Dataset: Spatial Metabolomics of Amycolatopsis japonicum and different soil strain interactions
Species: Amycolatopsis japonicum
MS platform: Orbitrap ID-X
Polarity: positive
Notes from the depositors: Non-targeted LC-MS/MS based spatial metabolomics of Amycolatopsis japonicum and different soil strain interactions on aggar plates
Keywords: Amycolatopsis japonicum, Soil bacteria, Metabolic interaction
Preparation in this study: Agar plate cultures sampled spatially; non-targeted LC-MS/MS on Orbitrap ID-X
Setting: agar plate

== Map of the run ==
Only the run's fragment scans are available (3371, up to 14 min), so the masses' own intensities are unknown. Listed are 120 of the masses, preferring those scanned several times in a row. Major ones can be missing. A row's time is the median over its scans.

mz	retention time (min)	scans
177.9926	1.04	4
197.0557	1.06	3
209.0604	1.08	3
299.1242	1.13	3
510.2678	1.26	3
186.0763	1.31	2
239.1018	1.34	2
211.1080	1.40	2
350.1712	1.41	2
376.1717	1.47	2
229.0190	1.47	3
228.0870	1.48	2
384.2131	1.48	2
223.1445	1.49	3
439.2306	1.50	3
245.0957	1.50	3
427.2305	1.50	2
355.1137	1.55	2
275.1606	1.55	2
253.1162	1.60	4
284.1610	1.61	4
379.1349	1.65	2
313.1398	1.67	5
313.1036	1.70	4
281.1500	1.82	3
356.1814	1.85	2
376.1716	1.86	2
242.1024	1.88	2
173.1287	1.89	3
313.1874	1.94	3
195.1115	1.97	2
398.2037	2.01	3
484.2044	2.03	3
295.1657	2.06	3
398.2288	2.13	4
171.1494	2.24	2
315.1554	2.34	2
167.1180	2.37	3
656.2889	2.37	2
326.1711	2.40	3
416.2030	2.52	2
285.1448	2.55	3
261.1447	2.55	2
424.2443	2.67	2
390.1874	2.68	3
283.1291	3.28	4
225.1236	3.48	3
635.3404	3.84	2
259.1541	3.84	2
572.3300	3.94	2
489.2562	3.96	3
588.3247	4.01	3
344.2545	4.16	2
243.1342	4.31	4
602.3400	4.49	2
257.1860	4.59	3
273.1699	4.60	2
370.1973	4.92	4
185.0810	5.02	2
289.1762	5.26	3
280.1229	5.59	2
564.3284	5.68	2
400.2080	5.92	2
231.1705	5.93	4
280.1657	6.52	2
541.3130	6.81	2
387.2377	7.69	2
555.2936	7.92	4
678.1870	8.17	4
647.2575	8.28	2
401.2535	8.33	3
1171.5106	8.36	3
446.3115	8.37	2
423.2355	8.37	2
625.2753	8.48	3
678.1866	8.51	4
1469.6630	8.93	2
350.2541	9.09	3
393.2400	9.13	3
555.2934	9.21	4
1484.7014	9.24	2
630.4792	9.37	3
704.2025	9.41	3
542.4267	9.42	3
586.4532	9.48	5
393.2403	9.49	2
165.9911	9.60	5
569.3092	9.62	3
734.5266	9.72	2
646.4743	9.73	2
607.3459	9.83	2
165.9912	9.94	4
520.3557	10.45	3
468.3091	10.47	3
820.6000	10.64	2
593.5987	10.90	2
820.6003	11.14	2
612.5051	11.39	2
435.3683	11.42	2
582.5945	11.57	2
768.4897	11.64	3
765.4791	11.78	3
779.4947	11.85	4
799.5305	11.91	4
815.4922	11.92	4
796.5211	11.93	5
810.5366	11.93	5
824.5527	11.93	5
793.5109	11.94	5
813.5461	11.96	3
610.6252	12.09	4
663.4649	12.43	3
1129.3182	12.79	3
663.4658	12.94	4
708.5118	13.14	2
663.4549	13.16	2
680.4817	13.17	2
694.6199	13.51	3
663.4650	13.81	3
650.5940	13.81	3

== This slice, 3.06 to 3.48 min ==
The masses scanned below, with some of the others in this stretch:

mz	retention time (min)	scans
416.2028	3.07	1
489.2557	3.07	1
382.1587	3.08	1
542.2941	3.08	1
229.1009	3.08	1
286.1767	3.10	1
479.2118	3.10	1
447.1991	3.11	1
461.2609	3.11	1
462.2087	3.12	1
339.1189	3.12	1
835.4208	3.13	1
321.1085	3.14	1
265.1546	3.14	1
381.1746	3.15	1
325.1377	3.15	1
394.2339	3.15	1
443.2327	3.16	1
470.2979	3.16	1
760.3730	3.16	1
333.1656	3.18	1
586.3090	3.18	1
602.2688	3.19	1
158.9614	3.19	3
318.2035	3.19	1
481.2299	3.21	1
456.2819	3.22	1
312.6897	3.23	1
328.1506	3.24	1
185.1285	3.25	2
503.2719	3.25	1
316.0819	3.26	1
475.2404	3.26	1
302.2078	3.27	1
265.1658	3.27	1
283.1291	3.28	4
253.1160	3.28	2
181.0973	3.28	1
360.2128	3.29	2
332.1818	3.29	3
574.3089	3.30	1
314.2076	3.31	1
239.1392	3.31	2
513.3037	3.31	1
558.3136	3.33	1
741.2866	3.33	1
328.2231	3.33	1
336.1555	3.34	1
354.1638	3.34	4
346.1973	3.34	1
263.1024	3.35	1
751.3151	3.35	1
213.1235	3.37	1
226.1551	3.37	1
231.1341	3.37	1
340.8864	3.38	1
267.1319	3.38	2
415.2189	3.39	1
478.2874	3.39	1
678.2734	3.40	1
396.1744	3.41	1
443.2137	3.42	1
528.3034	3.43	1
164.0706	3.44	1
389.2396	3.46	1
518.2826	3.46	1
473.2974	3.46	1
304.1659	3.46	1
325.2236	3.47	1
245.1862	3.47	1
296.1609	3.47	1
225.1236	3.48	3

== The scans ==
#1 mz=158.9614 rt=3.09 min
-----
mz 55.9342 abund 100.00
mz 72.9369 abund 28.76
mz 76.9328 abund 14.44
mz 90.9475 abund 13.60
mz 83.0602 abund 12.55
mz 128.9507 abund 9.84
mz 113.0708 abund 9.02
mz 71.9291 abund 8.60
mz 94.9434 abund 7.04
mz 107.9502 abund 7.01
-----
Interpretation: Reads as salt cluster ion.

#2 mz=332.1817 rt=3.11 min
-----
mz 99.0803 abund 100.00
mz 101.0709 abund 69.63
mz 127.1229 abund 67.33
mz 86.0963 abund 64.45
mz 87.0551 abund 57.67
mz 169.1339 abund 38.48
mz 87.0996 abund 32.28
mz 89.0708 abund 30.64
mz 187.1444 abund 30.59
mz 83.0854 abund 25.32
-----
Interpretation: Ion formula probably C14H26N3O6+.
Peak formulas, by exact mass:
  187.1444 C9H19N2O2+ (C5H7NO4 lost)
  169.1339 C9H17N2O+ (C5H9NO5 lost)
  127.1229 C7H15N2+
  101.0709 C4H9N2O+
  99.0803 C6H11O+
  89.0708 C3H9N2O+
  87.0551 C3H7N2O+
  86.0963 C5H12N+
  83.0854 C6H11+

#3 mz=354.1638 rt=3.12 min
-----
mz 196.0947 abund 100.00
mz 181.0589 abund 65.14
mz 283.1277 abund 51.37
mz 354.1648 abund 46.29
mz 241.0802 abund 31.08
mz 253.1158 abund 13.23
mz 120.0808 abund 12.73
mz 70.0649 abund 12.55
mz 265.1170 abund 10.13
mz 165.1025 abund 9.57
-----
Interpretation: Ion formula probably C14H25N3NaO6+. Another ion of the same compound would help confirm this.
Peak formulas, by exact mass:
  354.1648 C14H25N3NaO6+ precursor
  283.1277 C13H19N2O5+
  253.1158 C10H18N2NaO4+ (C4H7NO2 lost)
  241.0802 C8H14N2NaO5+ (C6H11NO lost)
  196.0947 C8H15NNaO3+ (C6H10N2O3 lost)
  181.0589 C6H10N2NaO3+ (C8H15NO3 lost)
  165.1025 C9H13N2O+ (C5H12NNaO5 lost)
  120.0808 C8H10N+
  70.0649 C4H8N+

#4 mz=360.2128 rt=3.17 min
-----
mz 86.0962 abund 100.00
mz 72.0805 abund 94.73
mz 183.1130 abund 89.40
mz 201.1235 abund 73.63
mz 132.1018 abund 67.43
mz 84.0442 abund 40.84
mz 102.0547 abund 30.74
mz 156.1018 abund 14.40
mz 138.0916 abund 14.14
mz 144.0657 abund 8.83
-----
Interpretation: [M+H]+ of C16H29N3O6; a weak lead is Glu-Val-Leu, CC(C)CC(NC(=O)C(NC(=O)C(N)CCC(=O)O)C(C)C)C(=O)O or something close to it. Class: Polypeptides.
Peak formulas, by exact mass:
  201.1235 C9H17N2O3+ (C7H13NO3 lost)
  183.1130 C9H15N2O2+ (C7H15NO4 lost)
  156.1018 C8H14NO2+
  144.0657 C6H10NO3+
  138.0916 C8H12NO+
  132.1018 C6H14NO2+
  102.0547 C4H8NO2+
  86.0962 C5H12N+
  84.0442 C4H6NO+
  72.0805 C4H10N+

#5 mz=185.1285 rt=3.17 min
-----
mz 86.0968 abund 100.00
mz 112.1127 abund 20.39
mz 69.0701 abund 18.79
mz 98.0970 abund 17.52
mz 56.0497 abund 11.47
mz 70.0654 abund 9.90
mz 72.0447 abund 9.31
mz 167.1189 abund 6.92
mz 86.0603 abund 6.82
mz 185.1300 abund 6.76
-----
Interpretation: Ion formula C9H17N2O2+; adduct and structure open. Class: Carboxylic acids and derivatives.
Peak formulas, by exact mass:
  185.1300 C9H17N2O2+ precursor
  112.1127 C7H14N+ (C2H3NO2 lost)
  98.0970 C6H12N+ (C3H5NO2 lost)
  86.0968 C5H12N+ (C4H5NO2 lost)
  86.0603 C4H8NO+ (C5H9NO lost)
  72.0447 C3H6NO+ (C6H11NO lost)
  70.0654 C4H8N+ (C5H9NO2 lost)
  69.0701 C5H9+ (C4H8N2O2 lost)
  56.0497 C3H6N+ (C6H11NO2 lost)

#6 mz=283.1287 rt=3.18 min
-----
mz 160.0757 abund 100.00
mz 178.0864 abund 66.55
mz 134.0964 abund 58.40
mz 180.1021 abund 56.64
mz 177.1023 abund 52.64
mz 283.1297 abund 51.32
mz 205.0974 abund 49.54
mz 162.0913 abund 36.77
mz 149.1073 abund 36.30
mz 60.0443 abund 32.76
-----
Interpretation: Ion formula probably C13H19N2O5+.
Peak formulas, by exact mass:
  283.1297 C13H19N2O5+ precursor
  205.0974 C11H13N2O2+ (C2H6O3 lost)
  180.1021 C10H14NO2+ (C3H5NO3 lost)
  178.0864 C10H12NO2+ (C3H7NO3 lost)
  177.1023 C10H13N2O+ (C3H6O4 lost)
  162.0913 C10H12NO+ (C3H7NO4 lost)
  160.0757 C10H10NO+ (C3H9NO4 lost)
  149.1073 C9H13N2+ (C4H6O5 lost)
  134.0964 C9H12N+ (C4H7NO5 lost)
  60.0443 C2H6NO+

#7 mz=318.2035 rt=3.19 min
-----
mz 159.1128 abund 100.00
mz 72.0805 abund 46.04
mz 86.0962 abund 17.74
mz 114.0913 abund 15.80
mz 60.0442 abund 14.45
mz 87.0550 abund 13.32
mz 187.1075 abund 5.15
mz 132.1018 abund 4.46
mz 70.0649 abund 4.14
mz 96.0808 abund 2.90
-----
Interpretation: Ion C14H28N3O5+, likely [M+H]+ of C14H27N3O5; structure open. Class: Carboxylic acids and derivatives.
Peak formulas, by exact mass:
  187.1075 C8H15N2O3+ (C6H13NO2 lost)
  159.1128 C7H15N2O2+ (C7H13NO3 lost)
  132.1018 C6H14NO2+ (C8H14N2O3 lost)
  114.0913 C6H12NO+
  87.0550 C3H7N2O+
  86.0962 C5H12N+
  72.0805 C4H10N+
  70.0649 C4H8N+
  60.0442 C2H6NO+
Chance of each structure for C14H27N3O5 [M+H]+:
  Ser-Val-Leu, CC(C)CC(NC(=O)C(NC(=O)C(N)CO)C(C)C)C(=O)O 15%
  Ser-Val-Ile, CCC(C)C(NC(=O)C(NC(=O)C(N)CO)C(C)C)C(=O)O 12%
  not listed 73%

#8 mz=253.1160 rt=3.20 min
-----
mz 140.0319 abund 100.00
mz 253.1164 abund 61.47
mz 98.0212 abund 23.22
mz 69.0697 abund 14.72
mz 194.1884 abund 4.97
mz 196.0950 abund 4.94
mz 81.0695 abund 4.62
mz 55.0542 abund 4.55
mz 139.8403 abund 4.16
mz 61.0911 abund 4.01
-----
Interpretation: Ion formula probably C10H18N2NaO4+.
Peak formulas, by exact mass:
  253.1164 C10H18N2NaO4+ precursor
  196.0950 C8H15NNaO3+ (C2H3NO lost)
  140.0319 C4H7NNaO3+ (C6H11NO lost)
  98.0212 C2H5NNaO2+ (C8H13NO2 lost)
  81.0695 C6H9+ (C4H9N2NaO4 lost)
  69.0697 C5H9+ (C5H9N2NaO4 lost)
  55.0542 C4H7+ (C6H11N2NaO4 lost)

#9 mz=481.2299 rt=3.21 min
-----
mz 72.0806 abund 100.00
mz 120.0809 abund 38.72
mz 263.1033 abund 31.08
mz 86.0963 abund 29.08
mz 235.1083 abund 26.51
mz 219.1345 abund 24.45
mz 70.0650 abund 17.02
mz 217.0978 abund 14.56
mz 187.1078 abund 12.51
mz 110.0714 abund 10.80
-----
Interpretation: Ion C22H33N4O8+, likely [M+H]+ of C22H32N4O8; structure open. Class: Polypeptides.
Peak formulas, by exact mass:
  263.1033 C13H15N2O4+
  235.1083 C12H15N2O3+
  219.1345 C9H19N2O4+
  217.0978 C12H13N2O2+
  187.1078 C8H15N2O3+
  120.0809 C8H10N+
  110.0714 C5H8N3+
  86.0963 C5H12N+
  72.0806 C4H10N+
  70.0650 C4H8N+
Chance of each structure for C22H32N4O8 [M+H]+:
  CC(C)CC(NC(=O)C(CC(=O)O)NC(=O)C(N)Cc1ccccc1)C(=O)NC(CO)C(=O)O (in silico) 10%
  not listed 90%

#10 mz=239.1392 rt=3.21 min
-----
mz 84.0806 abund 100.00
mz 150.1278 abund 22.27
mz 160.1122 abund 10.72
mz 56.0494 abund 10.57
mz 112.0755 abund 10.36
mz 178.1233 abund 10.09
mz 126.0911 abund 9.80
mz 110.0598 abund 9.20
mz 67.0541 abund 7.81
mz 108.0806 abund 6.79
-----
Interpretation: Ion formula probably C12H19N2O3+.
Peak formulas, by exact mass:
  178.1233 C11H16NO+ (CH3NO2 lost)
  160.1122 C11H14N+ (CH5NO3 lost)
  150.1278 C10H16N+ (C2H3NO3 lost)
  126.0911 C7H12NO+ (C5H7NO2 lost)
  112.0755 C6H10NO+ (C6H9NO2 lost)
  110.0598 C6H8NO+ (C6H11NO2 lost)
  108.0806 C7H10N+ (C5H9NO3 lost)
  84.0806 C5H10N+ (C7H9NO3 lost)
  67.0541 C5H7+ (C7H12N2O3 lost)
  56.0494 C3H6N+ (C9H13NO3 lost)

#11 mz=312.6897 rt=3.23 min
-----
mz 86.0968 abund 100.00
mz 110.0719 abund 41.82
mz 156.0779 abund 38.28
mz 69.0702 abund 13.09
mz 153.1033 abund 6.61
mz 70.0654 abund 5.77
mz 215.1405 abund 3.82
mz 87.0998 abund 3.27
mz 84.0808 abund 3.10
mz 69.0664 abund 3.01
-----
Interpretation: Fragments with one fitting formula: 86.0968 C5H12N+, 70.0654 C4H8N+, 69.0702 C5H9+. Commonly read as 86.0968 (leucine or isoleucine immonium), though other structures fit. Formula: undetermined. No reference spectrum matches.

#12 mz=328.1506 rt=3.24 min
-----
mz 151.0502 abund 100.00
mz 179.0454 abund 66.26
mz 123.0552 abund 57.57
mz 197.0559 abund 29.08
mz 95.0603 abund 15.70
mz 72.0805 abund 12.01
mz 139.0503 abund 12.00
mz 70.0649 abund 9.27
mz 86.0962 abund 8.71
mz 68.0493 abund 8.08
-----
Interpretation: Ion C14H22N3O6+, likely [M+H]+ of C14H21N3O6; structure open. Class: Carboxylic acids and derivatives.
Peak formulas, by exact mass:
  197.0559 C8H9N2O4+ (C6H13NO2 lost)
  179.0454 C8H7N2O3+ (C6H15NO3 lost)
  151.0502 C7H7N2O2+ (C7H15NO4 lost)
  139.0503 C6H7N2O2+ (C8H15NO4 lost)
  123.0552 C6H7N2O+
  95.0603 C5H7N2+
  86.0962 C5H12N+
  72.0805 C4H10N+
  70.0649 C4H8N+
  68.0493 C4H6N+

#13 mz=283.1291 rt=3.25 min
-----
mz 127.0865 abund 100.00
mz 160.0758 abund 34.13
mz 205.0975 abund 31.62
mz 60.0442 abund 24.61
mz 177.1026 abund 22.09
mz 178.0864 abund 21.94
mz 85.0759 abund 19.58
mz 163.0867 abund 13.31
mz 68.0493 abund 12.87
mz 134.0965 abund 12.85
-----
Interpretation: Ion formula C13H19N2O5+; adduct and structure open.
Peak formulas, by exact mass:
  205.0975 C11H13N2O2+ (C2H6O3 lost)
  178.0864 C10H12NO2+ (C3H7NO3 lost)
  177.1026 C10H13N2O+ (C3H6O4 lost)
  163.0867 C9H11N2O+ (C4H8O4 lost)
  160.0758 C10H10NO+ (C3H9NO4 lost)
  134.0965 C9H12N+ (C4H7NO5 lost)
  127.0865 C6H11N2O+ (C7H8O4 lost)
  85.0759 C4H9N2+ (C9H10O5 lost)
  68.0493 C4H6N+
  60.0442 C2H6NO+

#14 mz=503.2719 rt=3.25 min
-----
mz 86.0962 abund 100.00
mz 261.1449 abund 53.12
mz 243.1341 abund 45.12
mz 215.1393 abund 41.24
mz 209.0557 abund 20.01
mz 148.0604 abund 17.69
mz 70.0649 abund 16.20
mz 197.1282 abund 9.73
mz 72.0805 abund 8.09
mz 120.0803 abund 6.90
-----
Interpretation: Ion C22H39N4O9+, likely [M+H]+ of C22H38N4O9; structure open. Class: Polypeptides.
Peak formulas, by exact mass:
  261.1449 C11H21N2O5+
  243.1341 C11H19N2O4+
  215.1393 C10H19N2O3+
  209.0557 C9H9N2O4+
  197.1282 C10H17N2O2+
  148.0604 C5H10NO4+
  120.0803 C8H10N+
  86.0962 C5H12N+
  72.0805 C4H10N+
  70.0649 C4H8N+

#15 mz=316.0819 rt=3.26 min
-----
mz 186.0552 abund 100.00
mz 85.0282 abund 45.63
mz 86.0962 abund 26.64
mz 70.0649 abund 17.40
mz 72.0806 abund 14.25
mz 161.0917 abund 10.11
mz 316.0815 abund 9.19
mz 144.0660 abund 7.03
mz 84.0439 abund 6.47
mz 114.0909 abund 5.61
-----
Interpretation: Level 4: C16H13NO6 | [M+H]+.
Peak formulas, by exact mass:
  316.0815 C16H14NO6+ precursor
  186.0552 C11H8NO2+ (C5H6O4 lost)
  85.0282 C4H5O2+
  84.0439 C4H6NO+
  70.0649 C4H8N+

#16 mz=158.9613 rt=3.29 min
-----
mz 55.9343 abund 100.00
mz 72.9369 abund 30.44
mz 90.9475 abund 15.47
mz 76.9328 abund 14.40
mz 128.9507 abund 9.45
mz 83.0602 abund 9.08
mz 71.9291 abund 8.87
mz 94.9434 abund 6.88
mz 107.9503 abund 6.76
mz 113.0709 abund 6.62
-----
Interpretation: Reads as inorganic or metal-containing ion.

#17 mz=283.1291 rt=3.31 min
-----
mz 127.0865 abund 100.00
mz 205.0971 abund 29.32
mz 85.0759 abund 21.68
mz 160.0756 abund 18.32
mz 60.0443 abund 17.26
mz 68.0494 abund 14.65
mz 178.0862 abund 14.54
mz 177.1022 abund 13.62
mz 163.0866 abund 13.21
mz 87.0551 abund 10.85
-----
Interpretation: Ion formula C13H19N2O5+; adduct and structure open.
Peak formulas, by exact mass:
  205.0971 C11H13N2O2+ (C2H6O3 lost)
  178.0862 C10H12NO2+ (C3H7NO3 lost)
  177.1022 C10H13N2O+ (C3H6O4 lost)
  163.0866 C9H11N2O+ (C4H8O4 lost)
  160.0756 C10H10NO+ (C3H9NO4 lost)
  127.0865 C6H11N2O+ (C7H8O4 lost)
  87.0551 C3H7N2O+ (C10H12O4 lost)
  85.0759 C4H9N2+ (C9H10O5 lost)
  68.0494 C4H6N+
  60.0443 C2H6NO+

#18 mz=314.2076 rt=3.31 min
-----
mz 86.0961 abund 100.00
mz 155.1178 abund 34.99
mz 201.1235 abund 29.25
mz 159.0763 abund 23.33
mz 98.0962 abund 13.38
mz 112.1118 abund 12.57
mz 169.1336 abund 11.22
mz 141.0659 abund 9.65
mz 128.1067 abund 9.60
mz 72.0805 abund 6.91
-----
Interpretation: Ion formula C15H28N3O4+; adduct and structure open. Another ion of the same compound would help confirm this.
Peak formulas, by exact mass:
  201.1235 C9H17N2O3+ (C6H11NO lost)
  169.1336 C9H17N2O+ (C6H11NO3 lost)
  159.0763 C6H11N2O3+ (C9H17NO lost)
  155.1178 C8H15N2O+ (C7H13NO3 lost)
  141.0659 C6H9N2O2+ (C9H19NO2 lost)
  128.1067 C7H14NO+ (C8H14N2O3 lost)
  112.1118 C7H14N+
  98.0962 C6H12N+
  86.0961 C5H12N+
  72.0805 C4H10N+

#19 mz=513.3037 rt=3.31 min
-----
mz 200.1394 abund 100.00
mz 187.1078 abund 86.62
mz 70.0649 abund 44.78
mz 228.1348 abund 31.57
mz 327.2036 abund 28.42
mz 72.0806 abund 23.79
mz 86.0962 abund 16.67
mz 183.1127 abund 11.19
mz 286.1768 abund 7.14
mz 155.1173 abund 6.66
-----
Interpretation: Ion C23H41N6O7+, likely [M+H]+ of C23H40N6O7; structure open.
Peak formulas, by exact mass:
  286.1768 C13H24N3O4+
  228.1348 C10H18N3O3+
  200.1394 C9H18N3O2+
  187.1078 C8H15N2O3+
  183.1127 C9H15N2O2+
  155.1173 C8H15N2O+
  86.0962 C5H12N+
  72.0806 C4H10N+
  70.0649 C4H8N+
Chance of each structure for C23H40N6O7 [M+H]+:
  CC(NC(=O)C1CCCN1C(=O)C(NC(=O)C(NC(=O)C(N)CCC(N)=O)C(C)C)C(C)C)C(=O)O (in silico) 10%
  not listed 90%

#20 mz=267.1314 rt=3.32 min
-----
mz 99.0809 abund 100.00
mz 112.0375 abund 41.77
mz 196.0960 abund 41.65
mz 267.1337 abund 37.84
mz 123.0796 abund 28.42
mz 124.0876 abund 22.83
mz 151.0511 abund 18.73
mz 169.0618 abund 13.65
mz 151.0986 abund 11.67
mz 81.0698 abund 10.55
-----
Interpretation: Fragments with one fitting formula: 99.0809 C6H11O+, 81.0698 C6H9+. Formula: undetermined. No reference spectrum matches.

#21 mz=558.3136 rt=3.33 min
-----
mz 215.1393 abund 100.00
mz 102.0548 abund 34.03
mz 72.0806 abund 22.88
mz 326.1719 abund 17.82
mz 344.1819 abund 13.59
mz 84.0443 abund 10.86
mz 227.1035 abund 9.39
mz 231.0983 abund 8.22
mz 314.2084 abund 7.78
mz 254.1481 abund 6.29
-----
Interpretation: Fragments with one fitting formula: 102.0548 C4H8NO2+, 84.0443 C4H6NO+, 72.0806 C4H10N+. Formula: undetermined. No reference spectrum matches.

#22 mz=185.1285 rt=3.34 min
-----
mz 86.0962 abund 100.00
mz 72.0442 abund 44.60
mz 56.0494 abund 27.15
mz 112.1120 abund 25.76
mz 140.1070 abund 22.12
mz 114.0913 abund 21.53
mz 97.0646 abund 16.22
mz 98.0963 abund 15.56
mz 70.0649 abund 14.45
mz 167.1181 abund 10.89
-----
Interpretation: Ion formula C9H17N2O2+; adduct and structure open. Class: Carboxylic acids and derivatives.
Peak formulas, by exact mass:
  167.1181 C9H15N2O+ (H2O lost)
  140.1070 C8H14NO+ (CH3NO lost)
  114.0913 C6H12NO+ (C3H5NO lost)
  112.1120 C7H14N+ (C2H3NO2 lost)
  98.0963 C6H12N+ (C3H5NO2 lost)
  97.0646 C6H9O+ (C3H8N2O lost)
  86.0962 C5H12N+ (C4H5NO2 lost)
  72.0442 C3H6NO+ (C6H11NO lost)
  70.0649 C4H8N+ (C5H9NO2 lost)
  56.0494 C3H6N+ (C6H11NO2 lost)

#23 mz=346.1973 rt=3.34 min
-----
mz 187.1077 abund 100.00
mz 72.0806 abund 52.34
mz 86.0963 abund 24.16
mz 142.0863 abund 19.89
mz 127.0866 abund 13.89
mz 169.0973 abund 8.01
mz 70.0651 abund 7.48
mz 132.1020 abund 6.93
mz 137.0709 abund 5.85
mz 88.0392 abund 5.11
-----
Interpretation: [M+H]+ of C15H27N3O6; a weak lead is Asp-Val-Leu, CC(C)CC(NC(=O)C(NC(=O)C(N)CC(=O)O)C(C)C)C(=O)O or something close to it. Class: Polypeptides.
Peak formulas, by exact mass:
  187.1077 C8H15N2O3+ (C7H13NO3 lost)
  169.0973 C8H13N2O2+ (C7H15NO4 lost)
  142.0863 C7H12NO2+
  137.0709 C7H9N2O+
  132.1020 C6H14NO2+
  127.0866 C6H11N2O+
  88.0392 C3H6NO2+
  86.0963 C5H12N+
  72.0806 C4H10N+
  70.0651 C4H8N+
Chance of each structure for C15H27N3O6 [M+H]+:
  Asp-Val-Leu, CC(C)CC(NC(=O)C(NC(=O)C(N)CC(=O)O)C(C)C)C(=O)O 17%
  Asp-Val-Ile, CCC(C)C(NC(=O)C(NC(=O)C(N)CC(=O)O)C(C)C)C(=O)O 8%
  not listed 75%

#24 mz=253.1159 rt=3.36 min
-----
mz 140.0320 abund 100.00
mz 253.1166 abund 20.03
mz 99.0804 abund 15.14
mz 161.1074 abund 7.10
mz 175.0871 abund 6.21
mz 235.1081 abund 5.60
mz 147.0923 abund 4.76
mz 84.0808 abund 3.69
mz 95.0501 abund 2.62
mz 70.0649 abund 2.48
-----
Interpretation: Ion C10H18N2NaO4+, likely [M+Na]+ of C10H18N2O4; structure open. Class: Carboxylic acids and derivatives.
Peak formulas, by exact mass:
  253.1166 C10H18N2NaO4+ precursor
  175.0871 C10H11N2O+
  161.1074 C10H13N2+
  147.0923 C9H11N2+
  140.0320 C4H7NNaO3+ (C6H11NO lost)
  99.0804 C6H11O+ (C4H7N2NaO3 lost)

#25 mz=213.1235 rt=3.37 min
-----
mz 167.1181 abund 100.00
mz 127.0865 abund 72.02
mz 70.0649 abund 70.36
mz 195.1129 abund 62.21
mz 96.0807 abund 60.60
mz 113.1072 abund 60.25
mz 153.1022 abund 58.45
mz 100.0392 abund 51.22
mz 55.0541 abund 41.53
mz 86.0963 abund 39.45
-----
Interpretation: Ion formula C10H17N2O3+; adduct and structure open.
Peak formulas, by exact mass:
  195.1129 C10H15N2O2+ (H2O lost)
  167.1181 C9H15N2O+ (CH2O2 lost)
  153.1022 C8H13N2O+ (C2H4O2 lost)
  127.0865 C6H11N2O+ (C4H6O2 lost)
  113.1072 C6H13N2+ (C4H4O3 lost)
  100.0392 C4H6NO2+ (C6H11NO lost)
  96.0807 C6H10N+ (C4H7NO3 lost)
  86.0963 C5H12N+ (C5H5NO3 lost)
  70.0649 C4H8N+ (C6H9NO3 lost)
  55.0541 C4H7+ (C6H10N2O3 lost)

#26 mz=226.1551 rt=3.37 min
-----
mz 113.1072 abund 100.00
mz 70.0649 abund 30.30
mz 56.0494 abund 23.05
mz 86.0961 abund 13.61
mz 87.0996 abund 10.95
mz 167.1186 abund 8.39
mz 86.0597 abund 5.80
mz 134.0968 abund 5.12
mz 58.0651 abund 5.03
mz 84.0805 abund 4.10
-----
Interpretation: Ion C11H20N3O2+, likely [M+H]+ of C11H19N3O2; structure open.
Peak formulas, by exact mass:
  167.1186 C9H15N2O+ (C2H5NO lost)
  134.0968 C9H12N+ (C2H8N2O2 lost)
  113.1072 C6H13N2+ (C5H7NO2 lost)
  86.0961 C5H12N+ (C6H8N2O2 lost)
  86.0597 C4H8NO+ (C7H12N2O lost)
  84.0805 C5H10N+ (C6H10N2O2 lost)
  70.0649 C4H8N+ (C7H12N2O2 lost)
  58.0651 C3H8N+ (C8H12N2O2 lost)
  56.0494 C3H6N+ (C8H14N2O2 lost)

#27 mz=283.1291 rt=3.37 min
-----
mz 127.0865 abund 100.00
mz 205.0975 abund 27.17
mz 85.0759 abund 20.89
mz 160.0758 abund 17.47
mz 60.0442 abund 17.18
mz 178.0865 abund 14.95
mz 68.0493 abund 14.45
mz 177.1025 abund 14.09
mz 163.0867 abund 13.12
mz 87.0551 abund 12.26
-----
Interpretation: Ion formula C13H19N2O5+; adduct and structure open.
Peak formulas, by exact mass:
  205.0975 C11H13N2O2+ (C2H6O3 lost)
  178.0865 C10H12NO2+ (C3H7NO3 lost)
  177.1025 C10H13N2O+ (C3H6O4 lost)
  163.0867 C9H11N2O+ (C4H8O4 lost)
  160.0758 C10H10NO+ (C3H9NO4 lost)
  127.0865 C6H11N2O+ (C7H8O4 lost)
  87.0551 C3H7N2O+ (C10H12O4 lost)
  85.0759 C4H9N2+ (C9H10O5 lost)
  68.0493 C4H6N+
  60.0442 C2H6NO+

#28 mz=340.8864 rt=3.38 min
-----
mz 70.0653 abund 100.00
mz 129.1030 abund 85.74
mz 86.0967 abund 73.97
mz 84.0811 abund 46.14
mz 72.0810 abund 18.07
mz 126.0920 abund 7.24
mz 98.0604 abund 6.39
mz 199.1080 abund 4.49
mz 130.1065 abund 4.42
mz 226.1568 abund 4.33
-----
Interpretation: Fragments with one fitting formula: 98.0604 C5H8NO+, 86.0967 C5H12N+, 84.0811 C5H10N+, 72.0810 C4H10N+, 70.0653 C4H8N+. Commonly read as 86.0967 (leucine or isoleucine immonium), 84.0811 (lysine or pipecolate immonium), 70.0653 (proline immonium), though other structures fit. Formula: undetermined. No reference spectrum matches.

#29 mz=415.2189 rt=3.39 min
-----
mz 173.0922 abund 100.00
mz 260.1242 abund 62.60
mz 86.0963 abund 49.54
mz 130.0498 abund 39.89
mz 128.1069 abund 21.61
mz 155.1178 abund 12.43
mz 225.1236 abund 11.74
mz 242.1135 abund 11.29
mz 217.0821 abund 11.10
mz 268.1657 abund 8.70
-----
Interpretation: Ion formula C18H31N4O7+; adduct and structure open.
Peak formulas, by exact mass:
  268.1657 C13H22N3O3+ (C5H9NO4 lost)
  260.1242 C10H18N3O5+ (C8H13NO2 lost)
  242.1135 C10H16N3O4+ (C8H15NO3 lost)
  225.1236 C11H17N2O3+ (C7H14N2O4 lost)
  217.0821 C8H13N2O5+ (C10H18N2O2 lost)
  173.0922 C7H13N2O3+
  155.1178 C8H15N2O+
  130.0498 C5H8NO3+
  128.1069 C7H14NO+
  86.0963 C5H12N+

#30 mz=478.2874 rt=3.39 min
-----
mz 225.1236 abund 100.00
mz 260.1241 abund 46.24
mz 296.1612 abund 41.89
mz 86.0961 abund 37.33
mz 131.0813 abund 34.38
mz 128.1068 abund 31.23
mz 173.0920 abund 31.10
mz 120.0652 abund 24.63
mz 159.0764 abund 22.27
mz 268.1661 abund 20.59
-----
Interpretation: Fragments with one fitting formula: 173.0920 C7H13N2O3+, 159.0764 C6H11N2O3+, 131.0813 C5H11N2O2+, 128.1068 C7H14NO+, 120.0652 C4H10NO3+, 86.0961 C5H12N+. Commonly read as 86.0961 (leucine or isoleucine immonium), though other structures fit. Formula candidates: C20H40N5O8+ 0.14. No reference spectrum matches.

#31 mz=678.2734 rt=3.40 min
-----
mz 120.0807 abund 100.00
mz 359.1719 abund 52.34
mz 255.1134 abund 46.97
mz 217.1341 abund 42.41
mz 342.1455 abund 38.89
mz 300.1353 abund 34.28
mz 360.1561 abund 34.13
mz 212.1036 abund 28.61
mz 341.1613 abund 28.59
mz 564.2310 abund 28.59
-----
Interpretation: Fragments with one fitting formula: 120.0807 C8H10N+. Commonly read as 120.0807 (phenylalanine immonium), though other structures fit. Formula: undetermined. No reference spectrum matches.

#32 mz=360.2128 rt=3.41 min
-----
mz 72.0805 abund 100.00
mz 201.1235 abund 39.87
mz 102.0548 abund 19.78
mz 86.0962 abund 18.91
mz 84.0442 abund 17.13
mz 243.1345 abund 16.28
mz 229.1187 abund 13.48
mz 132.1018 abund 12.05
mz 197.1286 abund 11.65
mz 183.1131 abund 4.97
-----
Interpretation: [M+H]+ of C16H29N3O6; a weak lead is Glu-Val-Leu, CC(C)CC(NC(=O)C(NC(=O)C(N)CCC(=O)O)C(C)C)C(=O)O or something close to it. Class: Polypeptides.
Peak formulas, by exact mass:
  243.1345 C11H19N2O4+ (C5H11NO2 lost)
  229.1187 C10H17N2O4+ (C6H13NO2 lost)
  201.1235 C9H17N2O3+ (C7H13NO3 lost)
  197.1286 C10H17N2O2+ (C6H13NO4 lost)
  183.1131 C9H15N2O2+ (C7H15NO4 lost)
  132.1018 C6H14NO2+
  102.0548 C4H8NO2+
  86.0962 C5H12N+
  84.0442 C4H6NO+
  72.0805 C4H10N+

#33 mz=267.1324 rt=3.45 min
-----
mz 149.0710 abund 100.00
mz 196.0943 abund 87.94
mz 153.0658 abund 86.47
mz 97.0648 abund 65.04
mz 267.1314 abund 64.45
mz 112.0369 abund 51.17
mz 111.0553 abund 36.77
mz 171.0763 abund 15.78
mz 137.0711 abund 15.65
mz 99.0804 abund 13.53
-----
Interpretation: Fragments with one fitting formula: 171.0763 C7H11N2O3+, 153.0658 C7H9N2O2+, 137.0711 C7H9N2O+, 111.0553 C5H7N2O+, 99.0804 C6H11O+, 97.0648 C6H9O+. Formula: undetermined. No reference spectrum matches.

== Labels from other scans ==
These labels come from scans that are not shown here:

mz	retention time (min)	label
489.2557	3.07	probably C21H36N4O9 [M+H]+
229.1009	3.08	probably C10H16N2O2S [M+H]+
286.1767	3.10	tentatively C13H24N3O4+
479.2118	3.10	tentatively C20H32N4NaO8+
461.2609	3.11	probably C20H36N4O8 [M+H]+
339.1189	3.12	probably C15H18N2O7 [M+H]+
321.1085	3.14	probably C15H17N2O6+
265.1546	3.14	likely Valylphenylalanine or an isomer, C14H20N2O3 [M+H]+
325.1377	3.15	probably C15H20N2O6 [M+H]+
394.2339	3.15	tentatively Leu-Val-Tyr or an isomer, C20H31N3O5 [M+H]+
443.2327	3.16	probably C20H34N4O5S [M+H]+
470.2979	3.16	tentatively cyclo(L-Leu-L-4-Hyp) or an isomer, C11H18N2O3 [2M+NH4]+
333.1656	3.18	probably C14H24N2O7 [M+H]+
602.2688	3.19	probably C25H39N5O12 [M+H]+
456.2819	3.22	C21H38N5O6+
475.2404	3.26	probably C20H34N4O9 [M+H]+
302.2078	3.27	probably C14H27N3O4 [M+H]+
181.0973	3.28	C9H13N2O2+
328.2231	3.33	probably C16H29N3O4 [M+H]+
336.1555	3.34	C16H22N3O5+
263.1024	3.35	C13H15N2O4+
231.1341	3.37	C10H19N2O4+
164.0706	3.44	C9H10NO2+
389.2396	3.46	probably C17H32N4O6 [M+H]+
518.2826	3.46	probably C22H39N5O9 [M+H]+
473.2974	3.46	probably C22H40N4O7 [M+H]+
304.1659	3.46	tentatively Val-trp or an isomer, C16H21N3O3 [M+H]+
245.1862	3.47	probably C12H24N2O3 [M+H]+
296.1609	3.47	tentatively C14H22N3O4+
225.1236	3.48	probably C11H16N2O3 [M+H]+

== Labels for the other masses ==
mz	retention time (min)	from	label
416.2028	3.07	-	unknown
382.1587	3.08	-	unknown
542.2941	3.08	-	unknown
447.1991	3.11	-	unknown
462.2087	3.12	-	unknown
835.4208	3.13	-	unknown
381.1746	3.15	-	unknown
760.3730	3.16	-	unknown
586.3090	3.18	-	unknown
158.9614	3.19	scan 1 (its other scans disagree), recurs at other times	probably a salt cluster ion (perhaps background, or a peak's tail)
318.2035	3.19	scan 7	probably C14H27N3O5 [M+H]+
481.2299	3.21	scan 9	probably C22H32N4O8 [M+H]+
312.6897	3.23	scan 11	unknown
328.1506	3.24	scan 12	probably C14H21N3O6 [M+H]+
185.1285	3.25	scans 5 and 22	C9H17N2O2+
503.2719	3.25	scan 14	probably C22H38N4O9 [M+H]+
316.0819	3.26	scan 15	probably C16H13NO6 [M+H]+
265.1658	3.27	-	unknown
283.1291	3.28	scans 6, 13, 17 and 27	tentatively C13H19N2O5+
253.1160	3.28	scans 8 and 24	probably C10H18N2O4 [M+Na]+
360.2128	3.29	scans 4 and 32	tentatively Glu-Val-Leu or an isomer, C16H29N3O6 [M+H]+
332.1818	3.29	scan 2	tentatively C14H26N3O6+
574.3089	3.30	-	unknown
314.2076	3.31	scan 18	probably C15H28N3O4+
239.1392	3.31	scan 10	tentatively C12H19N2O3+
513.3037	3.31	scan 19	probably C23H40N6O7 [M+H]+
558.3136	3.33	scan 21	unknown
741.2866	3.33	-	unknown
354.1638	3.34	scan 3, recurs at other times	tentatively C14H25N3NaO6+ (perhaps background, or a peak's tail)
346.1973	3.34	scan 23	tentatively Asp-Val-Leu or an isomer, C15H27N3O6 [M+H]+
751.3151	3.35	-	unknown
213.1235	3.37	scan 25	C10H17N2O3+
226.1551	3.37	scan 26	probably C11H19N3O2 [M+H]+
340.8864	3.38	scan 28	unknown
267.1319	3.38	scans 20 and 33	unknown
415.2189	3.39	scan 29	C18H31N4O7+
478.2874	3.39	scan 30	unknown
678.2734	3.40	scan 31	unknown
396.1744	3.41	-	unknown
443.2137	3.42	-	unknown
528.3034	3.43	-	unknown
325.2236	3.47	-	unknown